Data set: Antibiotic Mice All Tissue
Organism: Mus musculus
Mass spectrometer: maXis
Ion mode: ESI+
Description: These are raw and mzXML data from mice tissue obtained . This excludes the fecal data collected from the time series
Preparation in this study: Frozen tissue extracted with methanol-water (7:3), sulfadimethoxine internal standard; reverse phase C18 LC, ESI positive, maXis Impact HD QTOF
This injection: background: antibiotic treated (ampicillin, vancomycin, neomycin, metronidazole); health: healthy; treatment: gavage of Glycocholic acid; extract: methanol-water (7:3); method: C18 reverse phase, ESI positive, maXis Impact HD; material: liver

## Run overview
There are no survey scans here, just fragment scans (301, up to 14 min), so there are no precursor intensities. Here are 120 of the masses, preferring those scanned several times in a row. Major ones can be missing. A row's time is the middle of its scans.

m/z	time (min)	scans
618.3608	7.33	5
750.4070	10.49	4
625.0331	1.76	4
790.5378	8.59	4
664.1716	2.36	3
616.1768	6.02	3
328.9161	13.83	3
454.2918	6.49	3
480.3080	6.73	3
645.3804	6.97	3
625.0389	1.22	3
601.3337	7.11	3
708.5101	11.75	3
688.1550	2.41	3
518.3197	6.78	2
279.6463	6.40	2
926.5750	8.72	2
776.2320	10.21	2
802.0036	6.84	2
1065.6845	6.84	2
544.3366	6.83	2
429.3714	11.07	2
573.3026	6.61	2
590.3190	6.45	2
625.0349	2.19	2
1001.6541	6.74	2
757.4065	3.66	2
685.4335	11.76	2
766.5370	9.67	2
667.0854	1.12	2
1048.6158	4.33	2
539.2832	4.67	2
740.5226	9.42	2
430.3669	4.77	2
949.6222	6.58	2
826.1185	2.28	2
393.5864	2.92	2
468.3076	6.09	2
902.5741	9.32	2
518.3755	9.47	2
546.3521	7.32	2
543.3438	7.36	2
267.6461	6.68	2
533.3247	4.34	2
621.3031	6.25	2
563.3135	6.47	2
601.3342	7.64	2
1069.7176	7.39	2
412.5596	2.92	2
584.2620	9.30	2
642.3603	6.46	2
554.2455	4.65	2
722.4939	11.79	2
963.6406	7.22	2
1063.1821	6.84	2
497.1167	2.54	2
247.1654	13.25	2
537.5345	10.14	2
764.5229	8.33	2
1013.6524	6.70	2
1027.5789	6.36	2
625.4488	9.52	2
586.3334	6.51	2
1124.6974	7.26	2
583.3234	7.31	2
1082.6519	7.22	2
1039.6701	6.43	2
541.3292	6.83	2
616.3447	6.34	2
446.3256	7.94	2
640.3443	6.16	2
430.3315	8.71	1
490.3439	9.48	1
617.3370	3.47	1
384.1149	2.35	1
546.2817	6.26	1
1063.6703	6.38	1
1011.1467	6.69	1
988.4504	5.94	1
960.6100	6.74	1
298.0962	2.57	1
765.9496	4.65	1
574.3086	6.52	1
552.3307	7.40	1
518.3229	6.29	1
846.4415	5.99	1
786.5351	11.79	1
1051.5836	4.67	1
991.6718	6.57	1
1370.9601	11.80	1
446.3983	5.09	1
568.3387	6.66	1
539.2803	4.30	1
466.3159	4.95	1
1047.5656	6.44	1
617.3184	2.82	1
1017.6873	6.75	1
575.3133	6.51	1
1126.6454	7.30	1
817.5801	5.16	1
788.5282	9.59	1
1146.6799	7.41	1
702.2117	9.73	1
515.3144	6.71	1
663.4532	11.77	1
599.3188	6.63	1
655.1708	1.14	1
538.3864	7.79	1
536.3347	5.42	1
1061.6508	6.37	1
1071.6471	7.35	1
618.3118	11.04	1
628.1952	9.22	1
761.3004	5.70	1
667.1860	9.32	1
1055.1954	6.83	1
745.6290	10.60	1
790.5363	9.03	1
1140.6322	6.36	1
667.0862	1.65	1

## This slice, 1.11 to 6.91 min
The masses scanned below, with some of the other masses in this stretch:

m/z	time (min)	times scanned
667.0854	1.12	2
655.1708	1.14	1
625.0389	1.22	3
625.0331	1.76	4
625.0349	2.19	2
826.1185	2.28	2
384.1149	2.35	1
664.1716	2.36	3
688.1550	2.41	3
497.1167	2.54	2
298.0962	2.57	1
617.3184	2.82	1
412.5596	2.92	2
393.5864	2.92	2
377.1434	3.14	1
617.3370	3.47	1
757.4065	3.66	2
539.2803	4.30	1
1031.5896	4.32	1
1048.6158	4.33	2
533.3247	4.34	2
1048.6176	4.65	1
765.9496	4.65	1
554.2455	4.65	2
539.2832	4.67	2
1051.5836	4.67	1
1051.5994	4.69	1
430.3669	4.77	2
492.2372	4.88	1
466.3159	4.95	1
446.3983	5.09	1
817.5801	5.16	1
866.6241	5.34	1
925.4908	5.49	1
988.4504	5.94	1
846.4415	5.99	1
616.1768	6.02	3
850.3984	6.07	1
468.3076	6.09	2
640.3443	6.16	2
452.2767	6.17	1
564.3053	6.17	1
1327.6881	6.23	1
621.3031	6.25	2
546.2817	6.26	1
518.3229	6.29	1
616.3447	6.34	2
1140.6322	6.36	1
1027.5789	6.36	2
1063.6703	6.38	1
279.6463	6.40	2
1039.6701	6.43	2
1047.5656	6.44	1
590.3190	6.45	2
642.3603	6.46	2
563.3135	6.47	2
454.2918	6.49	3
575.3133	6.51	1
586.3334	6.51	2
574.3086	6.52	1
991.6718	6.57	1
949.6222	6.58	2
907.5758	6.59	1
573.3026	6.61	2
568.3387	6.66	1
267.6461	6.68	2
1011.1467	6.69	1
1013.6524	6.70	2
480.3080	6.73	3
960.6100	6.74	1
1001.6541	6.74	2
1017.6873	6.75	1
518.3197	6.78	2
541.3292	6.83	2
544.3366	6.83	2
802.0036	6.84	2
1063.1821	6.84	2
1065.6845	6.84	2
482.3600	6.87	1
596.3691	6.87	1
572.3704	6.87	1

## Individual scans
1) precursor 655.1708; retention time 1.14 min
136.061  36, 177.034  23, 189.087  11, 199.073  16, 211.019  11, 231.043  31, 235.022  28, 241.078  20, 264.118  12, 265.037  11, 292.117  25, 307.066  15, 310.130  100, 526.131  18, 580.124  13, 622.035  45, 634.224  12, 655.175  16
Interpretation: Unassigned.

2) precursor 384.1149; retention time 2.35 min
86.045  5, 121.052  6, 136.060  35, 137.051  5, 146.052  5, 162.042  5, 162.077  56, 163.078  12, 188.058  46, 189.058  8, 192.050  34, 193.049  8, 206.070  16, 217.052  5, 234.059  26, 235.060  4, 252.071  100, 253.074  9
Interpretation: [M+H]+, C14H17N5O8, n1cn(C2OC(CO)C(O)C2O)c2ncnc(NC(CC(=O)O)C(=O)O)c12, S-N6-succinyladenosine [level 2]. Belongs to Purine nucleosides.
Peak assignments:
136.060: C4H10NO4+
188.058: C10H8N2O2+•
192.050: C6H10NO6+
234.059: C6H10N4O6+•
252.071: C8H14NO8+

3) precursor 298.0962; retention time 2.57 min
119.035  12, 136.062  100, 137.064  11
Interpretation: Likely 5'-methylthioadenosine, CSCC1OC(n2cnc3c(N)ncnc32)C(O)C1O (C11H15N5O3S, [M+H]+).
Candidates for C11H15N5O3S [M+H]+, with the chance of each:
5'-methylthioadenosine, CSCC1OC(n2cnc3c(N)ncnc32)C(O)C1O, p=0.73
none of these, p=0.27
Peak assignments:
119.035: C5H3N4+
136.062: C5H6N5+ protonated adenine

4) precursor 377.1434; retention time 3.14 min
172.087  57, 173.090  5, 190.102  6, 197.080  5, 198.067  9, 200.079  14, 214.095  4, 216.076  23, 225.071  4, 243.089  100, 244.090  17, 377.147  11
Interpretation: C17H20N4O6, [M+H]+: Riboflavin or an isomer (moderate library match). Cc1cc2nc3c(=O)[nH]c(=O)nc-3n(CC(O)C(O)C(O)CO)c2cc1C. (Organoheterocyclic compounds > Pteridines and derivatives).
Peak assignments:
172.087: C10H10N3+
200.079: C8H12N2O4+•
216.076: C11H10N3O2+
243.089: C14H13NO3+•
377.147: C17H21N4O6+ precursor

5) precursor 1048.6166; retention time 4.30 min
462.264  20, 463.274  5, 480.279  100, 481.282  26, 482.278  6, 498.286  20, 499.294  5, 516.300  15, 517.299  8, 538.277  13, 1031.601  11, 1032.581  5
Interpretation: The ion is C52H94N3O14S2+. This ion alone may not settle the call.
Peak assignments:
1032.581: C51H90N3O14S2+ loss of CH4

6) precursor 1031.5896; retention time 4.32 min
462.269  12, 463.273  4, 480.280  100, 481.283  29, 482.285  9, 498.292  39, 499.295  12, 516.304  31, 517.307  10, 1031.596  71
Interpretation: The ion is C52H91N2O14S2+.

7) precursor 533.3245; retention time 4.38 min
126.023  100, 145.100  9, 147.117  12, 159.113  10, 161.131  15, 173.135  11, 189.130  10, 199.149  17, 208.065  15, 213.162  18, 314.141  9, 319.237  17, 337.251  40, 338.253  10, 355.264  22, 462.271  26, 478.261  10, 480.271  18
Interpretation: Tentatively taurohyocholic acid, CC(CCC(=O)NCCS(=O)(=O)O)C1CCC2C3C(O)C(O)C4CC(O)CCC4(C)C3CCC12C or a related isomer (C26H45NO7S, [M+NH4]+). Likely class: Steroids and steroid derivatives. This scan alone may not settle the call.
Candidates for C26H45NO7S [M+NH4]+, with the chance of each:
taurohyocholic acid, CC(CCC(=O)NCCS(=O)(=O)O)C1CCC2C3C(O)C(O)C4CC(O)CCC4(C)C3CCC12C, p=0.36
CC(CCC(=O)NCCS(=O)(=O)O)C1CCC2C3(O)CCC4CC(O)CCC4(C)C3CC(O)C12C, p=0.13
CC(CCC(=O)NCCS(=O)(=O)O)C1CCC2(O)C3C(O)CC4CC(O)CCC4(C)C3CCC12C, p=0.06
Taurocholic acid, CC(CCC(=O)NCCS(=O)(=O)O)C1CCC2C3C(O)CC4CC(O)CCC4(C)C3CC(O)C12C, p=0.04
CC(CCC(=O)NCCS(=O)(=O)O)C1CCC2C3C(O)CC4CC(O)CCC4(C)C3(O)CCC12C, p=0.03
none of these, p=0.38
Peak assignments:
126.023: C2H8NO3S+
147.117: C11H15+
159.113: C7H15N2O2+
161.131: C12H17+
173.135: C10H21S+
189.130: C10H21OS+
314.141: C15H24NO4S+
319.237: C19H31N2O2+
355.264: C24H35O2+

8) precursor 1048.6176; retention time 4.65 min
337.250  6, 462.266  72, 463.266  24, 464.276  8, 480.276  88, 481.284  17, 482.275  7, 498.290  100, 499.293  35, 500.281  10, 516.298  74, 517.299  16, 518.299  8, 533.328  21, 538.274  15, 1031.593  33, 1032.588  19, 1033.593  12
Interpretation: The ion is C52H94N3O14S2+. This ion alone may not settle the call.
Peak assignments:
337.250: C19H33N2O3+
1031.593: C52H91N2O14S2+ loss of NH3
1032.588: C51H90N3O14S2+ loss of CH4
1033.593: C51H91N3O14S2+•

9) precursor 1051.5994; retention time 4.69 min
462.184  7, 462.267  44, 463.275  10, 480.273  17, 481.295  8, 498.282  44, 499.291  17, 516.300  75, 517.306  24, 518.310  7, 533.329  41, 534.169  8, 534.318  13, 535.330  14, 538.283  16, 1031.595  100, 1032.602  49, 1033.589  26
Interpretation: Neutral losses: H2O to 1033.589, HF to 1031.595.

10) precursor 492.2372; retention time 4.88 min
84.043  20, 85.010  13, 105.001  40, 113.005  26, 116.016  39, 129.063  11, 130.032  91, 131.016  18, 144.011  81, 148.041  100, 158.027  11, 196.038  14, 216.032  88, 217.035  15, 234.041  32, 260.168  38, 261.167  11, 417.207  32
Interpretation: Likely formula C21H37N3O8S ([M+H]+, ion C21H38N3O8S+). Likely class: Carboxylic acids and derivatives.
Candidates for C21H37N3O8S [M+H]+, with the chance of each:
CCCCCCCCOC(=O)CCSCC(NC(=O)CCC(N)C(=O)O)C(=O)NCC(=O)O (in silico), p=0.11
CCCCC(CC)COC(=O)CCSCC(NC(=O)CCC(N)C(=O)O)C(=O)NCC(=O)O (in silico), p=0.06
none of these, p=0.83
Peak assignments:
84.043: C4H6NO+
85.010: C4H5S+
105.001: C3H5O2S+
113.005: C5H5OS+
116.016: C4H6NOS+
130.032: C5H8NOS+
131.016: C5H7O2S+
144.011: C5H6NO2S+
158.027: C6H8NO2S+
260.168: C13H26NO2S+
261.167: C17H25S+
417.207: C19H33N2O6S+ loss of C2H5NO2

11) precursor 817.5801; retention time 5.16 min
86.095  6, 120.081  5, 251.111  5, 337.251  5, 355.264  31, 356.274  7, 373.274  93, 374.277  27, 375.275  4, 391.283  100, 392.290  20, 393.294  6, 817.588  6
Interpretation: The ion is C48H81O10+.
Peak assignments:
337.251: C24H33O+
355.264: C24H35O2+
373.274: C24H37O3+
375.275: C20H39O6+
391.283: C24H39O4+
392.290: C24H40O4+•
817.588: C48H81O10+ precursor

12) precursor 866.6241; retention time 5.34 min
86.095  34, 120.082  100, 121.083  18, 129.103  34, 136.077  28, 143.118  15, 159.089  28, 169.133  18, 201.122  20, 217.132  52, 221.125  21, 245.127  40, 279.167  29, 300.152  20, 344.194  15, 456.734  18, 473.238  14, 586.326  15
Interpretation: By mass alone: 143.118 C7H15N2O+.

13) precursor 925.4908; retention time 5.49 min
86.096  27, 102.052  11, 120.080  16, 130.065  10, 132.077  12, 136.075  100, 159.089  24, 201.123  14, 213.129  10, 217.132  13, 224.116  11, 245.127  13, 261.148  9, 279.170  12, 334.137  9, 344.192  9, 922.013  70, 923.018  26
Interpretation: By mass alone: 130.065 C9H8N+, 86.096 C5H12N+. Often a marker: 86.096 (leucine or isoleucine immonium); isomers are possible.

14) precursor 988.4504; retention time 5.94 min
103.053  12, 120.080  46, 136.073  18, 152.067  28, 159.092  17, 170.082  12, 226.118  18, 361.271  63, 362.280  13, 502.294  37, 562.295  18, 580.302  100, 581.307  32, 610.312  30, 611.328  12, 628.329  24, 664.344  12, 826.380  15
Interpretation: Neutral losses: C12H20O10 to 664.344. By mass alone: 159.092 C10H11N2+. Often a marker: 159.092 (tryptophan immonium); isomers are possible.

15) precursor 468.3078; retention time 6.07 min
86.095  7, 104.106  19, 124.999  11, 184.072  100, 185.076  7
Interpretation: Fragments are those of a lysophosphatidylcholine. Mass fits LPC 14:0, C22H46NO7P, as [M+H]+. The spectrum gives chain length, not branching or attachment site.
Peak assignments:
104.106: C5H14NO+
124.999: C2H6O4P+

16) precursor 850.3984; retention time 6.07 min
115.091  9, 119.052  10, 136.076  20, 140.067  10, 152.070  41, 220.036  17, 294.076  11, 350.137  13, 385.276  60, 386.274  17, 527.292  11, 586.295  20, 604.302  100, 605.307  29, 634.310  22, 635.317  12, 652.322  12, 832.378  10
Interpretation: Unknown.

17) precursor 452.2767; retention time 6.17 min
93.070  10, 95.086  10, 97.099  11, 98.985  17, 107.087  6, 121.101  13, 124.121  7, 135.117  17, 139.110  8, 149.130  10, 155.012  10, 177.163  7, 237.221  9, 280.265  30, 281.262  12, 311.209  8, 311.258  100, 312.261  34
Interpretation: LPE 16:1, C21H42NO7P, [M+H]+; lysophosphatidylethanolamine by its class-specific fragments.
Peak assignments:
93.070: C7H9+
95.086: C7H11+
98.985: H4O4P+
121.101: C9H13+
135.117: C10H15+
177.163: C13H21+
237.221: C16H29O+
311.258: C19H35O3+

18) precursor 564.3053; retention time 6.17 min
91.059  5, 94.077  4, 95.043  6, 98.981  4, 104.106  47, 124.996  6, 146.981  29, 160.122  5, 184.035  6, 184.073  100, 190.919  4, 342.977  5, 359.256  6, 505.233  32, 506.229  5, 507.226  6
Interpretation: The ion is C28H48NNaO7P+.
Peak assignments:
146.981: C2H5NaO4P+
359.256: C21H36NaO3+
505.233: C25H39NaO7P+ loss of C3H9N
506.229: C24H38NNaO7P+ loss of C4H10

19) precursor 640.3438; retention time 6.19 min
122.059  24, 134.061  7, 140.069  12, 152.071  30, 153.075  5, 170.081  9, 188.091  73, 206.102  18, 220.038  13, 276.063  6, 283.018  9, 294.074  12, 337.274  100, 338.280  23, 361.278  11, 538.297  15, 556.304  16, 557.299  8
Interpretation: Likely formula C29H54NO12P ([M+H]+, ion C29H55NO12P+). Likely class: Glycerophospholipids.
Candidates for C29H54NO12P [M+H]+, with the chance of each:
CCCCCC=CCC=CCCCCCCCC(=O)OCC(O)COP(=O)(O)OCCNCC1(O)OCC(O)C(O)C1O, p=0.44
CCCCCC=CCC=CCCCCCCCC(=O)OC(CO)COP(=O)(O)OCCNCC1(O)OCC(O)C(O)C1O, p=0.27
Hexosyl LPE 18:2, CCCCCC=CCC=CCCCCCCCC(=O)OC(CO)COP(=O)(O)OCCNC1OC(CO)C(O)C(O)C1O, p=0.06
none of these, p=0.23
Peak assignments:
122.059: C7H8NO+
134.061: C8H8NO+
152.071: C8H10NO2+
170.081: C8H12NO3+
188.091: C8H14NO4+
206.102: C8H16NO5+
276.063: C10H15NO6P+
294.074: C10H17NO7P+
337.274: C21H37O3+
361.278: C26H35N+•
538.297: C21H49NO12P+
556.304: C28H47NO8P+

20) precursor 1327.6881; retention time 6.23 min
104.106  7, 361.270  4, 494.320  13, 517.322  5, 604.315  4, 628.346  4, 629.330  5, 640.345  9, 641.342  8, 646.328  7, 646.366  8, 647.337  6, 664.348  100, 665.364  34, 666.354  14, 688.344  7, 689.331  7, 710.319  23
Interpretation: Best ion formula, uncertain: C62H109N2O24P2+. This ion alone may not settle the call. Much of the strong signal is not assigned to this ion.

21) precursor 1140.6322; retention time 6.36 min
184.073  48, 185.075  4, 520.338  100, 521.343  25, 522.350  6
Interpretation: Best ion formula, uncertain: C60H97NNaO14P2+. This ion alone may not settle the call. Much of the strong signal is not assigned to this ion.

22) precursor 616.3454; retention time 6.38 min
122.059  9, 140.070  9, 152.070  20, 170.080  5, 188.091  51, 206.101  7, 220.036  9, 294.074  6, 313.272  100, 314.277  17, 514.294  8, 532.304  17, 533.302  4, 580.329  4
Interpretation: Likely formula C27H54NO12P ([M+H]+, ion C27H55NO12P+). Likely class: Glycerophospholipids.
Candidates for C27H54NO12P [M+H]+, with the chance of each:
CCCCCCCCCCCCCCCC(=O)OCC(O)COP(=O)(O)OCCNCC1(O)OCC(O)C(O)C1O, p=0.41
CCCCCCCCCCCCCCCC(=O)OC(CO)COP(=O)(O)OCCNCC1(O)OCC(O)C(O)C1O, p=0.13
none of these, p=0.46
Peak assignments:
122.059: C7H8NO+
140.070: C7H10NO2+
152.070: C8H10NO2+
188.091: C8H14NO4+
206.101: C8H16NO5+
220.036: C7H11NO5P+
294.074: C10H17NO7P+
313.272: C19H37O3+
514.294: C26H45NO7P+
532.304: C26H47NO8P+

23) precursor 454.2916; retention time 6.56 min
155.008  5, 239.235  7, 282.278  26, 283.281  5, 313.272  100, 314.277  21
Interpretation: lysophosphatidylethanolamine; LPE 16:0; C21H44NO7P; [M+H]+.
Peak assignments:
282.278: C18H36NO+
313.272: C19H37O3+

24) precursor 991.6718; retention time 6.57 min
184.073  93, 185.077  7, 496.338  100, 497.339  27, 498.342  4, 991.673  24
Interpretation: The ion is C48H101N2O14P2+. Likely class: Glycerophospholipids.

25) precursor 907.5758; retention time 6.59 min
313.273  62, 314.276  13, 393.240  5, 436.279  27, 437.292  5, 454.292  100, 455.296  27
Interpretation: The ion is C42H89N2O14P2+. Likely class: Glycerophospholipids.
Peak assignments:
313.273: C19H37O3+
437.292: C24H42N2O3P+
454.292: C21H45NO7P+

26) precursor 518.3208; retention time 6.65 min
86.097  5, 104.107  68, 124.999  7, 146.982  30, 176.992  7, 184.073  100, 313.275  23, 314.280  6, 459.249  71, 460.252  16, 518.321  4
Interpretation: The ion is C24H50NNaO7P+.
Peak assignments:
104.107: C5H14NO+
146.982: C2H5NaO4P+
176.992: C3H7NaO5P+
459.249: C21H41NaO7P+ loss of C3H9N
518.321: C24H50NNaO7P+ precursor

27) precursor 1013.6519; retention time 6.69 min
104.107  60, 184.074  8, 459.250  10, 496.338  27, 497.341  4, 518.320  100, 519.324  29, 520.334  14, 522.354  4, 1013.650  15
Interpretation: The ion is C48H100N2NaO14P2+.
Peak assignments:
104.107: C5H14NO+
1013.650: C48H100N2NaO14P2+ precursor

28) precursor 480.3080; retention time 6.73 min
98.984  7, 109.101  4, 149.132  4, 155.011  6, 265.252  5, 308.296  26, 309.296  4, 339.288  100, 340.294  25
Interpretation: lysophosphatidylethanolamine; LPE 18:1; C23H46NO7P; [M+H]+. Double-bond position and branching are not determined.
Peak assignments:
98.984: H4O4P+
109.101: C8H13+
149.132: C11H17+
155.011: C3H8O5P+
265.252: C18H33O+
308.296: C20H38NO+
339.288: C21H39O3+

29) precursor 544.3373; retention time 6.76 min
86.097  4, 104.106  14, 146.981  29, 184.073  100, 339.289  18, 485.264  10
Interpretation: The ion is C26H52NNaO7P+. Likely class: Glycerophospholipids.
Peak assignments:
86.097: C5H12N+
104.106: C5H14NO+
146.981: C2H5NaO4P+
339.289: C21H39O3+
485.264: C23H43NaO7P+ loss of C3H9N

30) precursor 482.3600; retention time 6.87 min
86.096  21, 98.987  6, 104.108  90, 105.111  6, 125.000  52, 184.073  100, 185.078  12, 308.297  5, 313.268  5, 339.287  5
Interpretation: [M+H]+ of LPC O-16:0, C24H52NO6P; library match, given at the level the spectrum supports. (ether lysophosphatidylcholine).
Peak assignments:
86.096: C5H12N+
125.000: C2H6O4P+

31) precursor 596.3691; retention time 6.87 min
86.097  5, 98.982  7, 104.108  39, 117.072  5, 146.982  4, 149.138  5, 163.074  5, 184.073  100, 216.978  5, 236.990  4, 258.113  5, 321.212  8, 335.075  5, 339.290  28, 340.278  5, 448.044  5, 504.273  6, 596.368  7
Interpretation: A weak lead: LPC 24:6, C32H54NO7P, [M+H]+.
Peak assignments:
86.097: C5H12N+
104.108: C5H14NO+
163.074: C10H11O2+
258.113: C15H16NO3+
339.290: C21H39O3+
596.368: C32H55NO7P+ precursor

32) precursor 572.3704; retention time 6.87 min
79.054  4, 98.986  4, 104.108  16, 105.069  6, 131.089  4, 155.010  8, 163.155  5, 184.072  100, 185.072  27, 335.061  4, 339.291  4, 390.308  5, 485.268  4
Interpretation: Level 3: LPC 22:4 | C30H54NO7P | [M+H]+.
Peak assignments:
79.054: C6H7+
105.069: C8H9+
155.010: C3H8O5P+
485.268: C25H42O7P+ loss of C5H13N

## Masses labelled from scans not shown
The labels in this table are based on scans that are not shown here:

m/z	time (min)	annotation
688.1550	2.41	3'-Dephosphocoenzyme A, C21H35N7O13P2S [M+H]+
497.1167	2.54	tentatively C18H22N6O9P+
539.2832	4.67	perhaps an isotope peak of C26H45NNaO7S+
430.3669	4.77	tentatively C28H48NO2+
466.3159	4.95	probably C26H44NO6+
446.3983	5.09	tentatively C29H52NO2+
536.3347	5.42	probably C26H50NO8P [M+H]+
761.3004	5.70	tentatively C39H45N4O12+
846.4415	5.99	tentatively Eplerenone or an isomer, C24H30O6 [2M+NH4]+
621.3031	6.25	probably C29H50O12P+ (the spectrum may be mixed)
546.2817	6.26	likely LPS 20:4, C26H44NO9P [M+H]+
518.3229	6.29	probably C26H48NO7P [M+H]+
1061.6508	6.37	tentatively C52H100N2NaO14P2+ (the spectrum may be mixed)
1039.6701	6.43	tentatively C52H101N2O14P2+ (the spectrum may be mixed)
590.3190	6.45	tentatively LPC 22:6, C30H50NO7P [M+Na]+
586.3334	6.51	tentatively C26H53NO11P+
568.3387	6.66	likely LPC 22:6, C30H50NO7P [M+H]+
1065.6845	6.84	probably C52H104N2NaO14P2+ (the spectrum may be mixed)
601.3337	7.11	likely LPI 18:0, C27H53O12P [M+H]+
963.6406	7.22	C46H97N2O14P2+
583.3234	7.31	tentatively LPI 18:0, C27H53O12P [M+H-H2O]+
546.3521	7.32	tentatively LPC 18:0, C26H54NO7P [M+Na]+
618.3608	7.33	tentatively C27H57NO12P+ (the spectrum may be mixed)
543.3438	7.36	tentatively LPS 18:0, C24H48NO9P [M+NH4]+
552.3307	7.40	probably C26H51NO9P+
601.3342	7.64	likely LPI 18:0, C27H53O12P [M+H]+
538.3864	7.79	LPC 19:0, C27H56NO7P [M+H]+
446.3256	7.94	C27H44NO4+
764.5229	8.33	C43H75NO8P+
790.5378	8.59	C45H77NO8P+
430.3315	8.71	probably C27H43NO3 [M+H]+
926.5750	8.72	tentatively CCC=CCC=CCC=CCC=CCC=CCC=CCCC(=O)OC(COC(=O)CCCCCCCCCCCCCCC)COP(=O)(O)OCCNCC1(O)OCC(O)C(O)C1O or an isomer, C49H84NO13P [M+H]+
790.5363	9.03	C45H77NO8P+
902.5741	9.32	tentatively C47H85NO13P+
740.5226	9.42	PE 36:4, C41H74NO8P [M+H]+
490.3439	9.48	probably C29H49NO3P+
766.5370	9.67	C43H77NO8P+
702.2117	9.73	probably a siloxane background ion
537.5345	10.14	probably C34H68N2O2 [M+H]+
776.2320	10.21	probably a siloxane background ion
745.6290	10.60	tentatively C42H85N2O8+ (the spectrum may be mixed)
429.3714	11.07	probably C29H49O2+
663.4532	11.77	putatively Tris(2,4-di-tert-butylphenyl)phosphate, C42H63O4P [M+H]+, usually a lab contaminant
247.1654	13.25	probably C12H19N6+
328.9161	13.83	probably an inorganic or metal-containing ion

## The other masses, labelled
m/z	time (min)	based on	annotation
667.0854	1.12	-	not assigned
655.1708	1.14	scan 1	not assigned
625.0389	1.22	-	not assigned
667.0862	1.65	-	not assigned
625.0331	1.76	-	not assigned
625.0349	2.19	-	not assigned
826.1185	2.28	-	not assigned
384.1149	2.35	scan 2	putatively S-N6-succinyladenosine, C14H17N5O8 [M+H]+
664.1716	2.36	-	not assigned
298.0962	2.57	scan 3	likely 5'-methylthioadenosine, C11H15N5O3S [M+H]+
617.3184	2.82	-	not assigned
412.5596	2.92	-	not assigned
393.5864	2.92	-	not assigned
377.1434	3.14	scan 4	tentatively Riboflavin or an isomer, C17H20N4O6 [M+H]+
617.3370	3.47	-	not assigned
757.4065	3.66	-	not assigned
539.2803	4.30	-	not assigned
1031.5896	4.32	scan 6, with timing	probably [2M+H]+ of the molecule that gives 533.3247 (tentatively taurohyocholic acid or an isomer)
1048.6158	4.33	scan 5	probably C52H94N3O14S2+
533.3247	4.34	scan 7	tentatively taurohyocholic acid or an isomer, C26H45NO7S [M+NH4]+
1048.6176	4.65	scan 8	probably C52H94N3O14S2+
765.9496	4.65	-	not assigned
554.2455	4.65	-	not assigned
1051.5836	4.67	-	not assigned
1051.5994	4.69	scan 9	not assigned
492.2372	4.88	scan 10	probably C21H37N3O8S [M+H]+
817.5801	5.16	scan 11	C48H81O10+
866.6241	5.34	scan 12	not assigned
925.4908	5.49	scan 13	not assigned
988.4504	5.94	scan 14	not assigned
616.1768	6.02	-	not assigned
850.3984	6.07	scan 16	not assigned
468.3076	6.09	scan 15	LPC 14:0, C22H46NO7P [M+H]+
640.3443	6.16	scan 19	probably C29H54NO12P [M+H]+
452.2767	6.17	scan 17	LPE 16:1, C21H42NO7P [M+H]+
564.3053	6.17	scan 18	C28H48NNaO7P+
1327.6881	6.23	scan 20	tentatively C62H109N2O24P2+ (the spectrum may be mixed)
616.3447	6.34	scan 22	probably C27H54NO12P [M+H]+
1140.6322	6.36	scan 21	tentatively C60H97NNaO14P2+ (the spectrum may be mixed)
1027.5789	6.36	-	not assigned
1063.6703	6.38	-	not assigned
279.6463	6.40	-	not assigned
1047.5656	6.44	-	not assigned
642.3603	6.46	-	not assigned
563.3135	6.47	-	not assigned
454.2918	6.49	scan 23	LPE 16:0, C21H44NO7P [M+H]+
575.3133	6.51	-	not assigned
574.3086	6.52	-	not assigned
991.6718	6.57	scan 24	C48H101N2O14P2+
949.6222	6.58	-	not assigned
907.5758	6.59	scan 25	C42H89N2O14P2+
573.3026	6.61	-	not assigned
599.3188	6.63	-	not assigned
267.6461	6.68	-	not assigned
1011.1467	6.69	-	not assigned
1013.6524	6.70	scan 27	C48H100N2NaO14P2+
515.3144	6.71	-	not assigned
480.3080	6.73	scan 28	LPE 18:1, C23H46NO7P [M+H]+
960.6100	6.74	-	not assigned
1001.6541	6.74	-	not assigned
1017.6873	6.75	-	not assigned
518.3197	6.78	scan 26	C24H50NNaO7P+
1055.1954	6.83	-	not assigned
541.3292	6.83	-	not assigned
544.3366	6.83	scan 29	C26H52NNaO7P+
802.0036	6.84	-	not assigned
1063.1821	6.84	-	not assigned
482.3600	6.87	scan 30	putatively LPC O-16:0, C24H52NO6P [M+H]+
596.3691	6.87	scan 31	tentatively LPC 24:6, C32H54NO7P [M+H]+
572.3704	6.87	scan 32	LPC 22:4, C30H54NO7P [M+H]+
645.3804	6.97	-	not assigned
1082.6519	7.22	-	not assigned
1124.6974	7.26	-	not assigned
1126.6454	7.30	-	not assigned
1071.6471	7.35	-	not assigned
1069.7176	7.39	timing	probably [2M+Na]+ of the molecule that gives 546.3521 (tentatively LPC 18:0)
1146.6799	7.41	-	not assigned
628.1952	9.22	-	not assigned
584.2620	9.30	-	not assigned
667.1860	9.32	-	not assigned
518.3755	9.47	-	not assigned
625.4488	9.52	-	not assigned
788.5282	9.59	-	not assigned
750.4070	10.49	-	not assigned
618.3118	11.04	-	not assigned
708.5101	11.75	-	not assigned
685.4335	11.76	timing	probably [M+Na]+ of the molecule that gives 663.4532 (putatively Tris(2,4-di-tert-butylphenyl)phosphate), usually a lab contaminant
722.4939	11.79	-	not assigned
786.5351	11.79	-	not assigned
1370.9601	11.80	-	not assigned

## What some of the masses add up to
- At 4.34 min, 2 masses probably come from one molecule, tentatively taurohyocholic acid or an isomer (C26H45NO7S): 533.3247 [M+NH4]+ and 1031.5896 [2M+H]+.
- At 7.32 min, 2 masses probably come from one molecule, tentatively LPC 18:0 (C26H54NO7P): 546.3521 [M+Na]+ and 1069.7176 [2M+Na]+.
- At 11.77 min, 2 masses probably come from one molecule, putatively Tris(2,4-di-tert-butylphenyl)phosphate (C42H63O4P), usually a lab contaminant: 663.4532 [M+H]+ and 685.4335 [M+Na]+.